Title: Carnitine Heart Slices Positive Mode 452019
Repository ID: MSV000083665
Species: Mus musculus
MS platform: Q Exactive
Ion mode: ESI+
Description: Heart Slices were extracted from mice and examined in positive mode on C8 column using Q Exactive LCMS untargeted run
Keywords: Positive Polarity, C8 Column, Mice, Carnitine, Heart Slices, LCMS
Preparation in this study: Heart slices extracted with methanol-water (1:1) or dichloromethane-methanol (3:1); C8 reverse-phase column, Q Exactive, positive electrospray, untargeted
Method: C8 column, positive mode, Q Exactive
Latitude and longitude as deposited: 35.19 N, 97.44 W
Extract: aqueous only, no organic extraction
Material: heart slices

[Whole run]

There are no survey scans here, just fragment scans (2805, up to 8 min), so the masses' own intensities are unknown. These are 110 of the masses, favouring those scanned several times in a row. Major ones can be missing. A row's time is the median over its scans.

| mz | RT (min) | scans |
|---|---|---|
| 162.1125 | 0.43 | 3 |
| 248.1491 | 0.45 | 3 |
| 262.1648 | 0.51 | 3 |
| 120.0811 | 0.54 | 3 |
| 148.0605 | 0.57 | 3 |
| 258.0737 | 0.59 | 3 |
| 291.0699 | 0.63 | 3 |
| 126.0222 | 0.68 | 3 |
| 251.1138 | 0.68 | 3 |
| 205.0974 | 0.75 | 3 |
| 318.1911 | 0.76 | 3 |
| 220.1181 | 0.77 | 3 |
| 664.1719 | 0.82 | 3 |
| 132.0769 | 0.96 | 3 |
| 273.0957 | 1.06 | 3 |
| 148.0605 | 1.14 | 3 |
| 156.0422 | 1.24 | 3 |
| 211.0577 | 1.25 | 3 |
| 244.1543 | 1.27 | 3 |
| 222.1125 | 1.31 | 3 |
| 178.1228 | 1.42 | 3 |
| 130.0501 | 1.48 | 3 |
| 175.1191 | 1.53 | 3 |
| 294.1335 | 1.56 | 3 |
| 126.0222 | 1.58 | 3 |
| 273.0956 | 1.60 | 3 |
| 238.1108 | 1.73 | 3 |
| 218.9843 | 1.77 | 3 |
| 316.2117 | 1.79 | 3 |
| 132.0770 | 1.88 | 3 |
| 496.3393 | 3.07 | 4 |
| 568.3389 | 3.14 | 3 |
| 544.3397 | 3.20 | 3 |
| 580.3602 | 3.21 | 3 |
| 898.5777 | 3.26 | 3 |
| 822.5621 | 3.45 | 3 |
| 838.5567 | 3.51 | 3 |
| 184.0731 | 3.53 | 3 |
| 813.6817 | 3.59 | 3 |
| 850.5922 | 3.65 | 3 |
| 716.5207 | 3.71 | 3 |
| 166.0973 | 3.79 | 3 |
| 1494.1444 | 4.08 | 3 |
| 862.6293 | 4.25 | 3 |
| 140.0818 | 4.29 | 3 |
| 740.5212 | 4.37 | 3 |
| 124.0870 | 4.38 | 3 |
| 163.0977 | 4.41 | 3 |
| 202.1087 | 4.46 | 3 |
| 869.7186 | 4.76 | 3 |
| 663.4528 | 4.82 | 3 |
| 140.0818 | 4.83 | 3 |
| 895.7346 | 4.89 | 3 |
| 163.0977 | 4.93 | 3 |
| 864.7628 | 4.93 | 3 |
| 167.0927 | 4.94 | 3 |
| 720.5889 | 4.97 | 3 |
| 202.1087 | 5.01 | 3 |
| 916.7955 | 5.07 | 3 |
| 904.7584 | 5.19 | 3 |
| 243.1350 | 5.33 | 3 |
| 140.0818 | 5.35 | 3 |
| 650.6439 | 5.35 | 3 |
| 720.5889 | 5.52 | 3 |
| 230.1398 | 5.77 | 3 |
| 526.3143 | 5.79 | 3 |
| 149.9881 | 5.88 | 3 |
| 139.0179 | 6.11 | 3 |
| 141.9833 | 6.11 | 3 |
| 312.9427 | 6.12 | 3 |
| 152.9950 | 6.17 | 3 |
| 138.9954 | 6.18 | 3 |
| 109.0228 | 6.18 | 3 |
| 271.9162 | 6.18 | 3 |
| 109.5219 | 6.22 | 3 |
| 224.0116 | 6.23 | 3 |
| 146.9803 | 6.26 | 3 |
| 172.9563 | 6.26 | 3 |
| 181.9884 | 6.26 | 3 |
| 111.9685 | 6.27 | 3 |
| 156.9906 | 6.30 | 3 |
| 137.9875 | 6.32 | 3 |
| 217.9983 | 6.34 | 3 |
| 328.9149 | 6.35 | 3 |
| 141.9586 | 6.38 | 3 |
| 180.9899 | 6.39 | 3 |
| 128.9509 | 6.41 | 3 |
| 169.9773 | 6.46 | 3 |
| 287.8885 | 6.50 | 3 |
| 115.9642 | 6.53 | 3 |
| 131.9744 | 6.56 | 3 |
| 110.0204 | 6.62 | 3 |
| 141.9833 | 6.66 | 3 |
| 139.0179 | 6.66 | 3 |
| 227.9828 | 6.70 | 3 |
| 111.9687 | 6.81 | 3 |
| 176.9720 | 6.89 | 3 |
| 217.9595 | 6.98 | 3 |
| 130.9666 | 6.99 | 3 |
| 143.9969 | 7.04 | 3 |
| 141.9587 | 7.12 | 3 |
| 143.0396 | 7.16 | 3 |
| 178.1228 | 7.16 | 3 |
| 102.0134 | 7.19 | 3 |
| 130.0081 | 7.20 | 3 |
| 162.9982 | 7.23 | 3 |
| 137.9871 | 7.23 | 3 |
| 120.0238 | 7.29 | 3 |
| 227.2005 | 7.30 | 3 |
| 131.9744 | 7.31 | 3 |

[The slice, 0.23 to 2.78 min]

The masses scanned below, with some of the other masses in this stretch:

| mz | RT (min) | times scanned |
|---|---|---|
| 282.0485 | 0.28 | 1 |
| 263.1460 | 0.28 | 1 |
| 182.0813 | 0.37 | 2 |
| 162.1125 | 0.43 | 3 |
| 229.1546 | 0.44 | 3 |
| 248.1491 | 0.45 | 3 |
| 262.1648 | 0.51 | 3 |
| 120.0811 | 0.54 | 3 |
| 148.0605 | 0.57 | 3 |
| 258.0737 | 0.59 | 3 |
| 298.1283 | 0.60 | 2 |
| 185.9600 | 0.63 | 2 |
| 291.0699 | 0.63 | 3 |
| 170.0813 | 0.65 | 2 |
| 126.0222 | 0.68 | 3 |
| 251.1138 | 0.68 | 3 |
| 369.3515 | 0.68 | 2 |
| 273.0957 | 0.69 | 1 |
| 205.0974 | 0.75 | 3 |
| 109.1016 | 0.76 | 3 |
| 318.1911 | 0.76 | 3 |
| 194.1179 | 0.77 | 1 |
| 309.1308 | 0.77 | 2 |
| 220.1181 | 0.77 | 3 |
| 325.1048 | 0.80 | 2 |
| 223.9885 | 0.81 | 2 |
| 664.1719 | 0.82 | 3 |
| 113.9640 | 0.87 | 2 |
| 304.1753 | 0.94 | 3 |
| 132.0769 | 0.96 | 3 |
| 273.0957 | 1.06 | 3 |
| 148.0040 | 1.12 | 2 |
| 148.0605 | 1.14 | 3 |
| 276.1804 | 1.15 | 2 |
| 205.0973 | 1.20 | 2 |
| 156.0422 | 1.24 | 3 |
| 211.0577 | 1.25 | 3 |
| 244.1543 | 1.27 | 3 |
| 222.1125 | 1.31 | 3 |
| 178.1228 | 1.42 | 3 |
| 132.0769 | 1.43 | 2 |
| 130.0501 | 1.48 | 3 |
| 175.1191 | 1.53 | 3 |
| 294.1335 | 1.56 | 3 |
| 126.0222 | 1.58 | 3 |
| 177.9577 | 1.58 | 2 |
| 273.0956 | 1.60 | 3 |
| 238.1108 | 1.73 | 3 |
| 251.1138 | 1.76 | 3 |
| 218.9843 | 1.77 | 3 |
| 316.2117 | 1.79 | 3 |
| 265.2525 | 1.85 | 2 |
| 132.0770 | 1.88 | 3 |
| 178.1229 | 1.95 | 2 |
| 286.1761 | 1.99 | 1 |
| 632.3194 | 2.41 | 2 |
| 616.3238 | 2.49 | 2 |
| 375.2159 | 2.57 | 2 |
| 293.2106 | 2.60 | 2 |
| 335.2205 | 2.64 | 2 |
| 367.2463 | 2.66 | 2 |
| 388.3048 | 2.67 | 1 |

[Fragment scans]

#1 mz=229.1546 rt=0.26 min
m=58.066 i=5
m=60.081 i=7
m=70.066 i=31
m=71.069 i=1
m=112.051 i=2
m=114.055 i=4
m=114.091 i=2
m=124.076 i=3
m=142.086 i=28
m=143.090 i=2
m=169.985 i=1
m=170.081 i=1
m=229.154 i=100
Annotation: [M]+ of C11H21N2O3; best candidate, uncertain: Tmap, CC(C(=O)N1CCCC1C(=O)[O-])[N+](C)(C)C. Confidence 0.70. Class: Carboxylic acids and derivatives.
Chance of each structure for C11H20N2O3 [M]+:
- Tmap, CC(C(=O)N1CCCC1C(=O)[O-])[N+](C)(C)C (70%)
- not listed (30%)
Assigned peaks:
- 229.154 precursor
- 142.086 C7H12NO2+ loss of C4H9NO
- 124.076 C7H10NO+
- 114.091 C6H12NO+
- 114.055 C5H8NO2+
- 70.066 C4H8N+
- 60.081 C3H10N+
- 58.066 C3H8N+

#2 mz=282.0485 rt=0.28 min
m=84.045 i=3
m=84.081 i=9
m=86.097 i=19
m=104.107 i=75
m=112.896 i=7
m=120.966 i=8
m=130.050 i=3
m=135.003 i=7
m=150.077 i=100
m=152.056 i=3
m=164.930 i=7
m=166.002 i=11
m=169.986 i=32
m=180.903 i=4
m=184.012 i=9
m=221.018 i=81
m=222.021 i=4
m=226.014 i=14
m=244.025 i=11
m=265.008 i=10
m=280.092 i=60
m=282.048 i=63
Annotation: Unknown.

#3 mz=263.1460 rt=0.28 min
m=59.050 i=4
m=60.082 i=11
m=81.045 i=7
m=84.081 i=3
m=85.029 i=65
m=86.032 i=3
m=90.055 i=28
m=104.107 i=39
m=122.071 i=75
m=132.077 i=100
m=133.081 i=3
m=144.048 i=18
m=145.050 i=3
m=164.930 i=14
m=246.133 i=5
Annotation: [2M+H]+ of C4H9N3O2; best candidate, uncertain: Creatine, CN(CC(=O)O)C(=N)N. This ion alone may not settle the call. Confidence 0.65.
Assigned peaks:
- 132.077 C4H10N3O2+
- 122.071 C6H8N3+
- 104.107 C5H14NO+
- 90.055 C3H8NO2+
- 85.029 C4H5O2+
- 81.045 C4H5N2+
- 60.082 C3H10N+

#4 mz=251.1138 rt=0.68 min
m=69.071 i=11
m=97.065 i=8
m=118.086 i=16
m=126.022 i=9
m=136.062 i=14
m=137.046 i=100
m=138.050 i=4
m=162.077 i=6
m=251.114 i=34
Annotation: Candidate ion formulas, none certain: C11H15N4O3+, score 0.85. Under C11H15N4O3+: fragment formulas: 137.046 C5H5N4O+, 118.086 C5H12NO2+, 97.065 C6H9O+, 69.071 C5H9+.

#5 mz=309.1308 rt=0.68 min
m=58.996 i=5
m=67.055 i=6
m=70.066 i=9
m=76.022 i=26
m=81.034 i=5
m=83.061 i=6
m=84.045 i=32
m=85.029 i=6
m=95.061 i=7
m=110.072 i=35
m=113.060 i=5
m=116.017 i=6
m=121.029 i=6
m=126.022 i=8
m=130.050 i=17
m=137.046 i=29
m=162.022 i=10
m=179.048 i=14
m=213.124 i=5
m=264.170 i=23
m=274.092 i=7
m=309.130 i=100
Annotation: Low-mass fragments fit 130.050 C5H8NO3+, 113.060 C6H9O2+, 110.072 C5H8N3+, 95.061 C5H7N2+, 85.029 C4H5O2+, 84.045 C4H6NO+, 83.061 C4H7N2+, 81.034 C5H5O+, 70.066 C4H8N+, 67.055 C5H7+.

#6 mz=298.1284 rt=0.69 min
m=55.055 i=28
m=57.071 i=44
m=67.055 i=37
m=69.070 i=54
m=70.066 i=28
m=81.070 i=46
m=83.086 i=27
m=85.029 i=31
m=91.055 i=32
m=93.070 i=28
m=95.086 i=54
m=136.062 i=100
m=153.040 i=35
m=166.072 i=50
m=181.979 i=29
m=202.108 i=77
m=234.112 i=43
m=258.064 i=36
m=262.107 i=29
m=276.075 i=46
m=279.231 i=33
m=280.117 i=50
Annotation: Tentative composition C14H20NO6+. A better scan would help confirm this. Confidence 0.77.
Assigned peaks:
- 280.117 C14H18NO5+ loss of H2O
- 262.107 C14H16NO4+ loss of 2 H2O
- 234.112 C13H16NO3+ loss of CH2O2 + H2O
- 202.108 C9H16NO4+ loss of C5H4O2
- 166.072 C5H12NO5+
- 153.040 C4H9O6+
- 95.086 C7H11+
- 93.070 C7H9+
- 91.055 C7H7+
- 85.029 C4H5O2+
- 83.086 C6H11+
- 81.070 C6H9+
- 70.066 C4H8N+
- 69.070 C5H9+
- 67.055 C5H7+
- 57.071 C4H9+
- 55.055 C4H7+

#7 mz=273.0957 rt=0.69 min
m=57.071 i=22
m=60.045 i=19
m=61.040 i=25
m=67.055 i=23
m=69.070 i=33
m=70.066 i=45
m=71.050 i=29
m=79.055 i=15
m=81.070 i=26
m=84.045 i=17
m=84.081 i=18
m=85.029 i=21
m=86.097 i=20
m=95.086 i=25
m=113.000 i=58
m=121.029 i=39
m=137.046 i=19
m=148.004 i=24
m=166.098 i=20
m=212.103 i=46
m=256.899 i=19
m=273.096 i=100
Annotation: Low-mass fragments fit 166.098 C8H12N3O+, 95.086 C7H11+, 86.097 C5H12N+, 85.029 C4H5O2+, 84.081 C5H10N+, 84.045 C4H6NO+, 81.070 C6H9+, 79.055 C6H7+, 71.050 C4H7O+, 70.066 C4H8N+, 69.070 C5H9+, 67.055 C5H7+, 60.045 C2H6NO+, 57.071 C4H9+.

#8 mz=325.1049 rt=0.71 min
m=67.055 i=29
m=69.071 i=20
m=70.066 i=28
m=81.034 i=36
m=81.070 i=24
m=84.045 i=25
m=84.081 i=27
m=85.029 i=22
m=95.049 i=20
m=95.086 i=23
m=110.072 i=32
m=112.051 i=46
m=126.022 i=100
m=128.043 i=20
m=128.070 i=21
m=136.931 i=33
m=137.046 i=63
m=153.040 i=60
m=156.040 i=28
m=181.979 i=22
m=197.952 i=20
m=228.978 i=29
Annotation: Low-mass fragments fit 112.051 C4H6N3O+, 110.072 C5H8N3+, 95.086 C7H11+, 95.049 C6H7O+, 85.029 C4H5O2+, 84.081 C5H10N+, 84.045 C4H6NO+, 81.070 C6H9+, 81.034 C5H5O+, 70.066 C4H8N+, 69.071 C5H9+, 67.055 C5H7+.

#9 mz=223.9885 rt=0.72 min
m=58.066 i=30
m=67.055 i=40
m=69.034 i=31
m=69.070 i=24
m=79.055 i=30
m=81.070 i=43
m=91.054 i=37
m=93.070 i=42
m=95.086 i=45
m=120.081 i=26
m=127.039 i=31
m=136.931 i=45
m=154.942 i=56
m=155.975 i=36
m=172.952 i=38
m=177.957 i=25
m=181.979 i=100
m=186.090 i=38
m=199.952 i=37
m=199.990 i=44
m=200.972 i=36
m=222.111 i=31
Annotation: Reads as inorganic or metal-containing ion. A better scan would help confirm this. Confidence 0.78.

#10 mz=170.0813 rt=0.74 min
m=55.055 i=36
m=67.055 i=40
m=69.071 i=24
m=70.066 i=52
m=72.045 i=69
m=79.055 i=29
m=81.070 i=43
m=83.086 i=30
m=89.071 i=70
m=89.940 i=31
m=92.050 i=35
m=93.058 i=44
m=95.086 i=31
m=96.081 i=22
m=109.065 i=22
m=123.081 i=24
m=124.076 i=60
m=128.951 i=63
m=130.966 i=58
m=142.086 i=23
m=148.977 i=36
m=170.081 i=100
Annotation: Composition C8H12NO3+; not identified further. Confidence 0.94.
Assigned peaks:
- 170.081 precursor
- 142.086 C7H12NO2+ loss of CO
- 124.076 C7H10NO+ loss of CH2O2
- 109.065 C7H9O+ loss of CH3NO2
- 96.081 C6H10N+ loss of C2H2O3
- 95.086 C7H11+ loss of CHNO3
- 93.058 C6H7N+•
- 92.050 C6H6N+ loss of C2H6O3
- 83.086 C6H11+ loss of C2HNO3
- 81.070 C6H9+ loss of C2H3NO3
- 79.055 C6H7+ loss of C2H5NO3
- 72.045 C3H6NO+ loss of C5H6O2
- 70.066 C4H8N+
- 69.071 C5H9+
- 67.055 C5H7+
- 55.055 C4H7+

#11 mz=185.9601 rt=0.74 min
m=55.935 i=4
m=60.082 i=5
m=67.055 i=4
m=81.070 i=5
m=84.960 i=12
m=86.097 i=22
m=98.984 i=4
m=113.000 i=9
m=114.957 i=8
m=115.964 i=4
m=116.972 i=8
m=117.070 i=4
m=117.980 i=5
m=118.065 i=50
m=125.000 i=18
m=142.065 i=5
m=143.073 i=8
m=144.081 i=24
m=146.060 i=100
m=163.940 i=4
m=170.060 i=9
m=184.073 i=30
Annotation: Not annotated.

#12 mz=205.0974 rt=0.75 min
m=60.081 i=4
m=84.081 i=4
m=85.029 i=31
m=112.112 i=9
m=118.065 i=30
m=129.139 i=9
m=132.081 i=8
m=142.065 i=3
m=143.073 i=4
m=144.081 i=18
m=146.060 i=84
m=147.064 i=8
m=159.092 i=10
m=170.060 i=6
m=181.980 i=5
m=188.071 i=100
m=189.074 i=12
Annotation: Likely Tryptophan, NC(Cc1c[nH]c2ccccc12)C(=O)O (C11H12N2O2, [M+H]+). Confidence 0.82. Class: Indoles and derivatives.
Chance of each structure for C11H12N2O2 [M+H]+:
- Tryptophan, NC(Cc1c[nH]c2ccccc12)C(=O)O (82%)
- not listed (18%)
Assigned peaks:
- 188.071 C11H10NO2+ loss of NH3
- 170.060 C11H8NO+ loss of H2O + NH3
- 159.092 C10H11N2+ tryptophan immonium
- 146.060 C9H8NO+ loss of C2H5NO
- 144.081 C10H10N+ loss of CH3NO2
- 132.081 C9H10N+ (*Cc1c[nH]c2ccccc12)
- 118.065 C8H8N+ (*c1c[nH]c2ccccc12)
- 85.029 C4H5O2+
- 84.081 C5H10N+

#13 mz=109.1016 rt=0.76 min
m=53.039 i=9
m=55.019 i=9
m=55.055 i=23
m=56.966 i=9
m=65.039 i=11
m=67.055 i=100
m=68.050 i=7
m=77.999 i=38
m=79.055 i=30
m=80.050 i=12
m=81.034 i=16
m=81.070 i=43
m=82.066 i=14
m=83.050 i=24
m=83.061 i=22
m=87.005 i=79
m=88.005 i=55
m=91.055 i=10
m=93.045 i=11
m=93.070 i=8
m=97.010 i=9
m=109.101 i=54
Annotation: Composition C8H13+; not identified further. May be an in-source fragment.

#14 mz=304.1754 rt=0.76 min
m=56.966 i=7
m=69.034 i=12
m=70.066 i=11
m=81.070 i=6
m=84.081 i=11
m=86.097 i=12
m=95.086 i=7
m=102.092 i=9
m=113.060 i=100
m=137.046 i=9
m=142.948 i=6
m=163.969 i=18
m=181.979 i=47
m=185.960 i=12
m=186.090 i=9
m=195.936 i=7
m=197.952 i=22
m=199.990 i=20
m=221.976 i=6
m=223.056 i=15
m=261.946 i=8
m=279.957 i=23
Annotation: Likely C=C(C)C(=O)OCCOCCOCCOC(=O)C(=C)C (C14H22O6, [M+NH4]+).

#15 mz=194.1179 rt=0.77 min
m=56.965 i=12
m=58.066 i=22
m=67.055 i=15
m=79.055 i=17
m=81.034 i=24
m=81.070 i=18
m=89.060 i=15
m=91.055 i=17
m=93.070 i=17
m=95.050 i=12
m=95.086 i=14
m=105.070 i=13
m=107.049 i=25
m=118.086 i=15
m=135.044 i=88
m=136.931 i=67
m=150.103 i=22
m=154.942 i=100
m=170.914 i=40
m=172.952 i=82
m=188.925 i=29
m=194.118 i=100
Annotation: Likely formula C11H15NO2 ([M+H]+, ion C11H16NO2+).

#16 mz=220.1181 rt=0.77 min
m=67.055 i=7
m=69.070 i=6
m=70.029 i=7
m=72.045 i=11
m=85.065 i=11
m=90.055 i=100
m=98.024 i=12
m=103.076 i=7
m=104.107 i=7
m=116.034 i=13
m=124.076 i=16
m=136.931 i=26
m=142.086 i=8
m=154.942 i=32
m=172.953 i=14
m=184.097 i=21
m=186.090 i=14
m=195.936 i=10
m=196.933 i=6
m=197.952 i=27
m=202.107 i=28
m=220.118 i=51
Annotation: Likely pantothenic acid, CC(C)(CO)C(O)C(=O)NCCC(=O)O (C9H17NO5, [M+H]+). Confidence 0.86. Class: Organooxygen compounds.
Chance of each structure for C9H17NO5 [M+H]+:
- pantothenic acid, CC(C)(CO)C(O)C(=O)NCCC(=O)O (86%)
- not listed (14%)
Assigned peaks:
- 220.118 precursor
- 202.107 C9H16NO4+ loss of H2O
- 184.097 C9H14NO3+ loss of 2 H2O
- 142.086 C7H12NO2+ loss of C2H6O3
- 124.076 C7H10NO+
- 116.034 C4H6NO3+ (*C(=O)NCCC(=O)O)
- 104.107 C5H14NO+
- 103.076 C5H11O2+ (*C(O)C(C)(C)CO)
- 98.024 C4H4NO2+
- 90.055 C3H8NO2+
- 85.065 C5H9O+
- 72.045 C3H6NO+
- 70.029 C3H4NO+
- 69.070 C5H9+
- 67.055 C5H7+

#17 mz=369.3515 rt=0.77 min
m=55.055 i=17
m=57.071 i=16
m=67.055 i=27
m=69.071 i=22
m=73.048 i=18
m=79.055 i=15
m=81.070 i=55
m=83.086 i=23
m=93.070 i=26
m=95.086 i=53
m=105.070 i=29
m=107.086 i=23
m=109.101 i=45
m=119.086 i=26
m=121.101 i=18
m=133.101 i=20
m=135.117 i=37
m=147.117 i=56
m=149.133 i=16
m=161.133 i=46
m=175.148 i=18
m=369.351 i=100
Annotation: Low-mass fragments fit 161.133 C12H17+, 149.133 C11H17+, 147.117 C11H15+, 135.117 C10H15+, 133.101 C10H13+, 121.101 C9H13+, 119.086 C9H11+, 109.101 C8H13+, 107.086 C8H11+, 105.070 C8H9+, 95.086 C7H11+, 93.070 C7H9+, 83.086 C6H11+, 81.070 C6H9+, 79.055 C6H7+, 69.071 C5H9+, 67.055 C5H7+, 57.071 C4H9+, 55.055 C4H7+.

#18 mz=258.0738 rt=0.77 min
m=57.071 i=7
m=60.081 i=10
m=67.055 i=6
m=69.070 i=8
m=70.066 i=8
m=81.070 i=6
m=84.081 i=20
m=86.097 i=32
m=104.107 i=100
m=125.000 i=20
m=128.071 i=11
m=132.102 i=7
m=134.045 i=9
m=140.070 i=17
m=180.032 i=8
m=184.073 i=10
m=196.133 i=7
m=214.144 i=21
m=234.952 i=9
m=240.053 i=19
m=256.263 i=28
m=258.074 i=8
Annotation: Likely pantothenic acid, CC(C)(CO)C(O)C(=O)NCCC(=O)O (C9H17NO5, [M+K]+). This ion alone may not settle the call. Confidence 0.80.
Assigned peaks:
- 258.074 precursor
- 140.070 C7H10NO2+
- 134.045 C4H8NO4+
- 132.102 C6H14NO2+
- 128.071 C6H10NO2+
- 125.000 C4H6KO2+
- 104.107 C5H14NO+
- 86.097 C5H12N+
- 84.081 C5H10N+
- 81.070 C6H9+
- 70.066 C4H8N+
- 69.070 C5H9+
- 67.055 C5H7+
- 60.081 C3H10N+
- 57.071 C4H9+

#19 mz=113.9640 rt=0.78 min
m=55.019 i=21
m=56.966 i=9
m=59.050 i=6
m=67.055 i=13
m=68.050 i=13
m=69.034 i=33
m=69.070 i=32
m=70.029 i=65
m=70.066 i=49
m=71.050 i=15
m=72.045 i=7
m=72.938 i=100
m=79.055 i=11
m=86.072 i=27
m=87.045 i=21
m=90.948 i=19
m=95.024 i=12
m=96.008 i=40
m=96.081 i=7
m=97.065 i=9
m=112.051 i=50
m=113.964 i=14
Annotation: Unassigned.

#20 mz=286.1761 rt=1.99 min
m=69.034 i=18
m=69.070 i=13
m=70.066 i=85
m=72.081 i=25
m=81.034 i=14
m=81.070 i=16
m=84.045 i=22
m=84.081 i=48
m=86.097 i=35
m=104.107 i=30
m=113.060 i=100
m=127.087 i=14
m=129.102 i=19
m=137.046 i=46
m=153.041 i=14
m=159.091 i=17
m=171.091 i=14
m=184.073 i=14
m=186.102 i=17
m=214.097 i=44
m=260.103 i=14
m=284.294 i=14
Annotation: Candidate ion formulas, none certain: C13H24N3O4+, score 0.15. Low-mass fragments fit 113.060 C6H9O2+, 104.107 C5H14NO+, 86.097 C5H12N+, 84.081 C5H10N+, 84.045 C4H6NO+, 81.070 C6H9+, 81.034 C5H5O+, 72.081 C4H10N+, 70.066 C4H8N+, 69.070 C5H9+, 69.034 C4H5O+.

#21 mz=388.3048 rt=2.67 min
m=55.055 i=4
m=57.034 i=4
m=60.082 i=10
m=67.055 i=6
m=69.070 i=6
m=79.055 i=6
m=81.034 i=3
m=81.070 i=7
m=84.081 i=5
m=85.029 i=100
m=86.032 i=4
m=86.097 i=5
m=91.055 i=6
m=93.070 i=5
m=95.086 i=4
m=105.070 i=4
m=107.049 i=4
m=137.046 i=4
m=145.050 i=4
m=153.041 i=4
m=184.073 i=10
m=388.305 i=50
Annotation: Level 3: CAR 14:0;O | C21H41NO5 | [M+H]+.
Assigned peaks:
- 388.305 precursor
- 105.070 C8H9+
- 93.070 C7H9+
- 91.055 C7H7+
- 86.097 C5H12N+
- 85.029 C4H5O2+
- 84.081 C5H10N+
- 81.070 C6H9+
- 79.055 C6H7+
- 69.070 C5H9+
- 67.055 C5H7+
- 60.082 C3H10N+
- 55.055 C4H7+

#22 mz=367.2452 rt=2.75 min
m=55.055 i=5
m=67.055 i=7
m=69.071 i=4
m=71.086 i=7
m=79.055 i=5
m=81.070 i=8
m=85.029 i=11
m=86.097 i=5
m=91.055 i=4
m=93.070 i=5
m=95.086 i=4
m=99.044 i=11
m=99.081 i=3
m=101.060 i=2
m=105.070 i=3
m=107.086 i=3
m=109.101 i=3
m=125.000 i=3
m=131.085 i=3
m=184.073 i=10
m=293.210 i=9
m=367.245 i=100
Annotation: Low-mass fragments fit 131.085 C10H11+, 109.101 C8H13+, 107.086 C8H11+, 105.070 C8H9+, 101.060 C5H9O2+, 99.081 C6H11O+, 99.044 C5H7O2+, 95.086 C7H11+, 93.070 C7H9+, 91.055 C7H7+, 86.097 C5H12N+, 85.029 C4H5O2+, 81.070 C6H9+, 79.055 C6H7+, 71.086 C5H11+, 69.071 C5H9+, 67.055 C5H7+, 55.055 C4H7+.

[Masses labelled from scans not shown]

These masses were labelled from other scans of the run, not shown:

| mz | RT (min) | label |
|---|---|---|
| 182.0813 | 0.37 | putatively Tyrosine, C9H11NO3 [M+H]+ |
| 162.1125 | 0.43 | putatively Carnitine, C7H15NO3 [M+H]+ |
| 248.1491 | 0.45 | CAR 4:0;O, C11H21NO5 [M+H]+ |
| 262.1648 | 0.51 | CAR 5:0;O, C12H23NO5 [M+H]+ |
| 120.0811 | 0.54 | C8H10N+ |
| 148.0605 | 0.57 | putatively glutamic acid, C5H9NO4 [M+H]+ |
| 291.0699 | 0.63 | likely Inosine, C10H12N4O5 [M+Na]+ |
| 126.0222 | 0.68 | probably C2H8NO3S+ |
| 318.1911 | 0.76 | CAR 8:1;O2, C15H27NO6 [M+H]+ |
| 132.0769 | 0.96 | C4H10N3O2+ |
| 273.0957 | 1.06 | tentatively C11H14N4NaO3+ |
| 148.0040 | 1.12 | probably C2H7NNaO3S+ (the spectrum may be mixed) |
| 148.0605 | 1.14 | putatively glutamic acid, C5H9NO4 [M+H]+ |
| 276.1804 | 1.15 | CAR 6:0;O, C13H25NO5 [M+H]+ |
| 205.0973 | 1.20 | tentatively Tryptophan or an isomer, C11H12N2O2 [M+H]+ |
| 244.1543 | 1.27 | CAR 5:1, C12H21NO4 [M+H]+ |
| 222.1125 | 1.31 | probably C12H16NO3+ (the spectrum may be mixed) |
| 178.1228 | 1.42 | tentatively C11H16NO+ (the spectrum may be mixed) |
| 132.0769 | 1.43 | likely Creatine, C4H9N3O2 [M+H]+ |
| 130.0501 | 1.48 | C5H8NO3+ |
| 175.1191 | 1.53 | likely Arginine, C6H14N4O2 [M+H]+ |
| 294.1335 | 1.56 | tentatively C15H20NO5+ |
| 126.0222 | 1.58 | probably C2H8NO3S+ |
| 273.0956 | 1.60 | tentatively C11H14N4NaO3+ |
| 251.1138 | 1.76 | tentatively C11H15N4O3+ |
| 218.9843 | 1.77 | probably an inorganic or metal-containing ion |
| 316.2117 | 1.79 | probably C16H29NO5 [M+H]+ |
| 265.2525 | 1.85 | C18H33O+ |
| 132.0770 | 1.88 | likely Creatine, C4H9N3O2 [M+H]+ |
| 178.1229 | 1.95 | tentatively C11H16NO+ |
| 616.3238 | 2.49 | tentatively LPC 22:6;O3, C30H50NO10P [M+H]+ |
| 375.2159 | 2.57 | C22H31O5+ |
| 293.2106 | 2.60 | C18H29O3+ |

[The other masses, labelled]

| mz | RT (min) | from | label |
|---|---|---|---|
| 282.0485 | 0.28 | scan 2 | not assigned |
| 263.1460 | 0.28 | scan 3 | tentatively Creatine, C4H9N3O2 [2M+H]+ |
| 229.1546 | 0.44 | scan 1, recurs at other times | tentatively Tmap, C11H21N2O3 [M]+ (perhaps background, or a peak's tail) |
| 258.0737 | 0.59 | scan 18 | likely pantothenic acid, C9H17NO5 [M+K]+ |
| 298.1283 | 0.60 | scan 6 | tentatively C14H20NO6+ |
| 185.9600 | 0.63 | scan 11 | not assigned |
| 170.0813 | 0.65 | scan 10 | C8H12NO3+ |
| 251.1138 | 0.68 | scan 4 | not assigned |
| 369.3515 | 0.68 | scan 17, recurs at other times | not assigned (perhaps background, or a peak's tail) |
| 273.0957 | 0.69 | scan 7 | not assigned |
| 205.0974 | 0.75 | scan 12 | likely Tryptophan, C11H12N2O2 [M+H]+ |
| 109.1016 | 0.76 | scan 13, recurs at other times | probably C8H13+ (perhaps background, or a peak's tail) |
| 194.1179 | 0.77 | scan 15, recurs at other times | probably C11H15NO2 [M+H]+ (perhaps background, or a peak's tail) |
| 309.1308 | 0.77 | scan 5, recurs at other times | not assigned (perhaps background, or a peak's tail) |
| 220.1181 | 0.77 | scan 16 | likely pantothenic acid, C9H17NO5 [M+H]+ |
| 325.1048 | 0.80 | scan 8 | not assigned |
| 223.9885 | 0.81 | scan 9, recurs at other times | probably an inorganic or metal-containing ion (perhaps background, or a peak's tail) |
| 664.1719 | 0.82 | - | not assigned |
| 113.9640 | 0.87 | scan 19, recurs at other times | not assigned (perhaps background, or a peak's tail) |
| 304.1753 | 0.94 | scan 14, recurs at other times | likely C=C(C)C(=O)OCCOCCOCCOC(=O)C(=C)C, C14H22O6 [M+NH4]+, usually a lab contaminant (perhaps background, or a peak's tail) |
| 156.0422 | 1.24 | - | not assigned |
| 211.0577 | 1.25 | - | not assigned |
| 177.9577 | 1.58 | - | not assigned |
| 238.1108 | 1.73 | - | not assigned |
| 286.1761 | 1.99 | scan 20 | not assigned |
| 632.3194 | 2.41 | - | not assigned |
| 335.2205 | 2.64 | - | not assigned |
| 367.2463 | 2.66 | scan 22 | not assigned |
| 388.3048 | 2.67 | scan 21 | CAR 14:0;O, C21H41NO5 [M+H]+ |